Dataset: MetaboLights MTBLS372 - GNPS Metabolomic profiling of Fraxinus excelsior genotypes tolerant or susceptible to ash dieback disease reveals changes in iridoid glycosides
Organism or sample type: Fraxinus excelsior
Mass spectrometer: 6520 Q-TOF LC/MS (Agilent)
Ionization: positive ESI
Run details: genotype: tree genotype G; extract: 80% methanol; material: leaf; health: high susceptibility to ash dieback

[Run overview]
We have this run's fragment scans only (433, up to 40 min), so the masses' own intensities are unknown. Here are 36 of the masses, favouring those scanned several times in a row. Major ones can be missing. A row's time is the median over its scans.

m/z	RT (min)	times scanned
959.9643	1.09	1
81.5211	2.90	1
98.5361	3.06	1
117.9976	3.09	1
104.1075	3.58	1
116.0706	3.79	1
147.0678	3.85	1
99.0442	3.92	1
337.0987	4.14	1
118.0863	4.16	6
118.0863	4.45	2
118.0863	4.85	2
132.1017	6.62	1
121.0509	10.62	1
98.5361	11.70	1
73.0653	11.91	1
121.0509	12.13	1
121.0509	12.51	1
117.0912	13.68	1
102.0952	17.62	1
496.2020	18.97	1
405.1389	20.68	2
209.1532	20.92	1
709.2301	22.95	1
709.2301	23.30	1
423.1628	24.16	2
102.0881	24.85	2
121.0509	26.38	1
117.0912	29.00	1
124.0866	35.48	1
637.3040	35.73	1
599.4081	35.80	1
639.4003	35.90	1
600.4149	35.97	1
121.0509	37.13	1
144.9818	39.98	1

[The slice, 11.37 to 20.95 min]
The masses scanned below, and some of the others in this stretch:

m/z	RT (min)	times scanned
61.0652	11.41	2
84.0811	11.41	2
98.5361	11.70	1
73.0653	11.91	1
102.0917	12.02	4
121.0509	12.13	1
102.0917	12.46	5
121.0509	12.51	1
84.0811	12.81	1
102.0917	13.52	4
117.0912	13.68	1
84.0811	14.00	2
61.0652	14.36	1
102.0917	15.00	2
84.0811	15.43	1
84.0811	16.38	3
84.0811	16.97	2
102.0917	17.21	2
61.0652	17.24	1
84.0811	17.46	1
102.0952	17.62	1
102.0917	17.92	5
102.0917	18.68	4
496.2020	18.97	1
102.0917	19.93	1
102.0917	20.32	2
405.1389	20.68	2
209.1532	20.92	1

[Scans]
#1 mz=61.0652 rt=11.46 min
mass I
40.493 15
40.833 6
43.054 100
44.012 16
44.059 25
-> Best ion formula, uncertain: C3H9O+. A better scan would help confirm this. Confidence 0.80.
Candidates for C3H8O [M+H]+, with the chance of each:
- Methoxyethane, CCOC 0.21
- propan-2-ol, CC(C)O 0.06
- 1-propanol, CCCO 0.03
- not listed 0.70
Fragment ions:
- m/z 43.054 C3H7+ (H2O lost)

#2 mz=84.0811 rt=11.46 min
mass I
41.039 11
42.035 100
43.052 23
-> Likely formula C5H9N ([M+H]+, ion C5H10N+). Confidence 0.88. Likely class: Organonitrogen compounds.
Candidates for C5H9N [M+H]+, with the chance of each:
- Isovaleronitrile, CC(C)CC#N 0.21
- not listed 0.79
Fragment ions:
- m/z 41.039 C3H5+ (C2H5N lost)
- m/z 42.035 C2H4N+ (C3H6 lost)

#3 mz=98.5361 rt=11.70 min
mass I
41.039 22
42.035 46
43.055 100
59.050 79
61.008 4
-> No confident match or formula.

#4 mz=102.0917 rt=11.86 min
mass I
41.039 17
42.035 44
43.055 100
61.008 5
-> Best ion formula, uncertain: C5H12NO+. Confidence 0.87.
Fragment ions:
- m/z 41.039 C3H5+ (C2H7NO lost)
- m/z 42.035 C2H4N+ (C3H8O lost)
- m/z 43.055 C3H7+ (C2H5NO lost)

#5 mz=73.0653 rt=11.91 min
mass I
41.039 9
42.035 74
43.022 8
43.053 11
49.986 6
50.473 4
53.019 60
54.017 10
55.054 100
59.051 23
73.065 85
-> Best ion formula, uncertain: C4H9O+. The call may need more than this one scan.

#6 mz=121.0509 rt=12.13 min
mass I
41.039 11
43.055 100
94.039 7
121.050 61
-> The ion is C5H5N4+. Much of the strong signal is not assigned to this ion.

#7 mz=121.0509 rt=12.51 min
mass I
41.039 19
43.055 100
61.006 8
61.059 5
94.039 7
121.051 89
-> The ion is C5H5N4+.

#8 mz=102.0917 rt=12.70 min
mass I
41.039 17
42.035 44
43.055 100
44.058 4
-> Best ion formula, uncertain: C5H12NO+. Confidence 0.87.
Fragment ions:
- m/z 41.039 C3H5+ (C2H7NO lost)
- m/z 42.035 C2H4N+ (C3H8O lost)
- m/z 43.055 C3H7+ (C2H5NO lost)

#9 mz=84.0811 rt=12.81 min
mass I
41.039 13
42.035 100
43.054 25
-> Likely formula C5H9N ([M+H]+, ion C5H10N+). Confidence 0.88. Likely class: Organonitrogen compounds.
Candidates for C5H9N [M+H]+, with the chance of each:
- Isovaleronitrile, CC(C)CC#N 0.21
- not listed 0.79
Fragment ions:
- m/z 41.039 C3H5+ (C2H5N lost)
- m/z 42.035 C2H4N+ (C3H6 lost)
- m/z 43.054 C3H7+ (C2H3N lost)

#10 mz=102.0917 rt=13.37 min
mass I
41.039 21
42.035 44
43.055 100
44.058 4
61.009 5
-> Best ion formula, uncertain: C5H12NO+. Confidence 0.87.
Fragment ions:
- m/z 41.039 C3H5+ (C2H7NO lost)
- m/z 42.035 C2H4N+ (C3H8O lost)
- m/z 43.055 C3H7+ (C2H5NO lost)

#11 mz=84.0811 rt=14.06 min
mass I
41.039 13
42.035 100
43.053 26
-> Likely formula C5H9N ([M+H]+, ion C5H10N+). Confidence 0.88. Likely class: Organonitrogen compounds.
Candidates for C5H9N [M+H]+, with the chance of each:
- Isovaleronitrile, CC(C)CC#N 0.21
- not listed 0.79
Fragment ions:
- m/z 41.039 C3H5+ (C2H5N lost)
- m/z 42.035 C2H4N+ (C3H6 lost)
- m/z 43.053 C3H7+ (C2H3N lost)

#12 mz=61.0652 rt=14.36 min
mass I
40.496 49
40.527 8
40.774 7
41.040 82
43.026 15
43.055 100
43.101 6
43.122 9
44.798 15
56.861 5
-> Best ion formula, uncertain: C3H9O+. Much of the strong signal is not assigned to this ion.

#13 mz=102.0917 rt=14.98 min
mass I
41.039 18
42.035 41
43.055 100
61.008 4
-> Best ion formula, uncertain: C5H12NO+. Confidence 0.87.
Fragment ions:
- m/z 41.039 C3H5+ (C2H7NO lost)
- m/z 42.035 C2H4N+ (C3H8O lost)
- m/z 43.055 C3H7+ (C2H5NO lost)

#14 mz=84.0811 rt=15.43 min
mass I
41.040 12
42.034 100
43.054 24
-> Likely formula C5H9N ([M+H]+, ion C5H10N+). Confidence 0.88. Likely class: Organonitrogen compounds.
Candidates for C5H9N [M+H]+, with the chance of each:
- Isovaleronitrile, CC(C)CC#N 0.21
- not listed 0.79
Fragment ions:
- m/z 41.040 C3H5+ (C2H5N lost)
- m/z 42.034 C2H4N+ (C3H6 lost)
- m/z 43.054 C3H7+ (C2H3N lost)

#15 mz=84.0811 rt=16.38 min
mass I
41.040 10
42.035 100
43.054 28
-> Best ion formula, uncertain: C5H10N+. Another ion of the same compound would help confirm this.

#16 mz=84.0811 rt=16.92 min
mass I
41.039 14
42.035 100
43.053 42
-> Best ion formula, uncertain: C5H10N+. Another ion of the same compound would help confirm this.

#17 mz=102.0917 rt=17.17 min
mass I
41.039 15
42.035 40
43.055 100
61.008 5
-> Best ion formula, uncertain: C5H12NO+. Confidence 0.87.
Fragment ions:
- m/z 41.039 C3H5+ (C2H7NO lost)
- m/z 42.035 C2H4N+ (C3H8O lost)
- m/z 43.055 C3H7+ (C2H5NO lost)

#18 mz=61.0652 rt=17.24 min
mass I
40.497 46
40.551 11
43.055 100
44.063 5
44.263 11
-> Likely formula C3H8O ([M+H]+, ion C3H9O+). A better scan would help confirm this. Confidence 0.71.
Candidates for C3H8O [M+H]+, with the chance of each:
- Methoxyethane, CCOC 0.26
- propan-2-ol, CC(C)O 0.15
- 1-propanol, CCCO 0.07
- not listed 0.52
Fragment ions:
- m/z 43.055 C3H7+ (H2O lost)

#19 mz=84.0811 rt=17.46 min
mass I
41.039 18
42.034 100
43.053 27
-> Likely formula C5H9N ([M+H]+, ion C5H10N+). Confidence 0.88. Likely class: Organonitrogen compounds.
Candidates for C5H9N [M+H]+, with the chance of each:
- Isovaleronitrile, CC(C)CC#N 0.21
- not listed 0.79
Fragment ions:
- m/z 41.039 C3H5+ (C2H5N lost)
- m/z 42.034 C2H4N+ (C3H6 lost)
- m/z 43.053 C3H7+ (C2H3N lost)

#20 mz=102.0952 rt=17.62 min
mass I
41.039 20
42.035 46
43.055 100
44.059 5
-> Unassigned.

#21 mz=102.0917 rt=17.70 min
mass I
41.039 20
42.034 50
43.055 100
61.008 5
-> Best ion formula, uncertain: C5H12NO+. Confidence 0.87.
Fragment ions:
- m/z 41.039 C3H5+ (C2H7NO lost)
- m/z 42.034 C2H4N+ (C3H8O lost)
- m/z 43.055 C3H7+ (C2H5NO lost)

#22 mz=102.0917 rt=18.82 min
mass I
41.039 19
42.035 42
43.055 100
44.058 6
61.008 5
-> Best ion formula, uncertain: C5H12NO+. Confidence 0.87.
Fragment ions:
- m/z 41.039 C3H5+ (C2H7NO lost)
- m/z 43.055 C3H7+ (C2H5NO lost)

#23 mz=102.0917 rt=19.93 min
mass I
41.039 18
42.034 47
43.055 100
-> Best ion formula, uncertain: C5H12NO+. Confidence 0.87.
Fragment ions:
- m/z 41.039 C3H5+ (C2H7NO lost)
- m/z 42.034 C2H4N+ (C3H8O lost)
- m/z 43.055 C3H7+ (C2H5NO lost)

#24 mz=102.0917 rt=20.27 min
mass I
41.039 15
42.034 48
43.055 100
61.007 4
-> Best ion formula, uncertain: C5H12NO+. Confidence 0.87.
Fragment ions:
- m/z 41.039 C3H5+ (C2H7NO lost)
- m/z 42.034 C2H4N+ (C3H8O lost)
- m/z 43.055 C3H7+ (C2H5NO lost)

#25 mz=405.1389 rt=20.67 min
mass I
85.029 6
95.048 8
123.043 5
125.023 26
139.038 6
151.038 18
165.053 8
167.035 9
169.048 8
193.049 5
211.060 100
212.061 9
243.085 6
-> [M+H]+ of C17H24O11; a weak lead is Kingiside, COC(=O)C1=COC(OC2OC(CO)C(O)C(O)C2O)C2C(C)OC(=O)CC12 or something close to it. Confidence 0.69. Likely class: Organooxygen compounds.
Fragment ions:
- m/z 85.029 C4H5O2+
- m/z 95.048 C6H7O+
- m/z 123.043 C7H7O2+
- m/z 125.023 C6H5O3+
- m/z 139.038 C7H7O3+
- m/z 151.038 C8H7O3+
- m/z 165.053 C9H9O3+
- m/z 167.035 C8H7O4+
- m/z 169.048 C8H9O4+
- m/z 193.049 C10H9O4+
- m/z 211.060 C10H11O5+
- m/z 243.085 C11H15O6+

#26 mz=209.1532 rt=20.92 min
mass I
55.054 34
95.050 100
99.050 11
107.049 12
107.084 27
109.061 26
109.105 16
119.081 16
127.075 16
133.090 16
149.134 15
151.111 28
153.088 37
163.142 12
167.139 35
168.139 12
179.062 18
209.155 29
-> The ion is C13H21O2+. Much of the strong signal is not assigned to this ion.

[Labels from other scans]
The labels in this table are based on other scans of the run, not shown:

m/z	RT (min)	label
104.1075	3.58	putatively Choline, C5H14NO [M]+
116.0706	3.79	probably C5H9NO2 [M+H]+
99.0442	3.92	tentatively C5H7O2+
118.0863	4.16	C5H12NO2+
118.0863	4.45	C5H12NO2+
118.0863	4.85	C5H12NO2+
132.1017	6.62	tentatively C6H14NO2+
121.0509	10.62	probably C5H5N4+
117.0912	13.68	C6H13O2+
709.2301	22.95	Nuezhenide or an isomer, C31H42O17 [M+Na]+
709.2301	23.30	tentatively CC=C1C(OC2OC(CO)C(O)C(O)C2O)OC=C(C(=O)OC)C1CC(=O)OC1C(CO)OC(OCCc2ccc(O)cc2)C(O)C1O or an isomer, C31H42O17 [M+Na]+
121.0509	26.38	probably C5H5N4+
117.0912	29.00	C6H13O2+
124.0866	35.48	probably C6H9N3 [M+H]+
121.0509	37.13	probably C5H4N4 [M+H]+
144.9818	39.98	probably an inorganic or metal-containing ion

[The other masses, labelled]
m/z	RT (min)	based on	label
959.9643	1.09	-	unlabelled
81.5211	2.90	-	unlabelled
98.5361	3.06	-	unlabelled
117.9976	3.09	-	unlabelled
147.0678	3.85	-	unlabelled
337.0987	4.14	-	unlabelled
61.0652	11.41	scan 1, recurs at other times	tentatively C3H9O+ (perhaps background, or a peak's tail)
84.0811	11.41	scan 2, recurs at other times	probably C5H9N [M+H]+ (perhaps background, or a peak's tail)
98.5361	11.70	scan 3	unlabelled
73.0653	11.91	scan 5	tentatively C4H9O+
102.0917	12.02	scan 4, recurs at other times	tentatively C5H12NO+ (perhaps background, or a peak's tail)
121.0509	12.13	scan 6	probably C5H5N4+ (the spectrum may be mixed)
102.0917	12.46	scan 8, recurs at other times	tentatively C5H12NO+ (perhaps background, or a peak's tail)
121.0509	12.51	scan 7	probably C5H5N4+
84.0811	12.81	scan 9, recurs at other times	probably C5H9N [M+H]+ (perhaps background, or a peak's tail)
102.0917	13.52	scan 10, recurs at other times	tentatively C5H12NO+ (perhaps background, or a peak's tail)
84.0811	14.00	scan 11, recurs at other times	probably C5H9N [M+H]+ (perhaps background, or a peak's tail)
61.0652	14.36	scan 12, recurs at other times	tentatively C3H9O+ (the spectrum may be mixed) (perhaps background, or a peak's tail)
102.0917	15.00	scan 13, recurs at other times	tentatively C5H12NO+ (perhaps background, or a peak's tail)
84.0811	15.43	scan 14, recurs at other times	probably C5H9N [M+H]+ (perhaps background, or a peak's tail)
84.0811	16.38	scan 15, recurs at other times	tentatively C5H10N+ (perhaps background, or a peak's tail)
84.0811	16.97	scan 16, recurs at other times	tentatively C5H10N+ (perhaps background, or a peak's tail)
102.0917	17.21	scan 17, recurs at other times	tentatively C5H12NO+ (perhaps background, or a peak's tail)
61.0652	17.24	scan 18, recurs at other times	probably C3H8O [M+H]+ (perhaps background, or a peak's tail)
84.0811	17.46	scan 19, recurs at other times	probably C5H9N [M+H]+ (perhaps background, or a peak's tail)
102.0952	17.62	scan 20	unlabelled
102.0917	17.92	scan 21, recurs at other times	tentatively C5H12NO+ (perhaps background, or a peak's tail)
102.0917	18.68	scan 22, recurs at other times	tentatively C5H12NO+ (perhaps background, or a peak's tail)
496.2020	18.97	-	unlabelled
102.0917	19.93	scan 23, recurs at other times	tentatively C5H12NO+ (perhaps background, or a peak's tail)
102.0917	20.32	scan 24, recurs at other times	tentatively C5H12NO+ (perhaps background, or a peak's tail)
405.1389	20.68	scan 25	tentatively Kingiside or an isomer, C17H24O11 [M+H]+
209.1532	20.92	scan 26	probably C13H21O2+ (the spectrum may be mixed)
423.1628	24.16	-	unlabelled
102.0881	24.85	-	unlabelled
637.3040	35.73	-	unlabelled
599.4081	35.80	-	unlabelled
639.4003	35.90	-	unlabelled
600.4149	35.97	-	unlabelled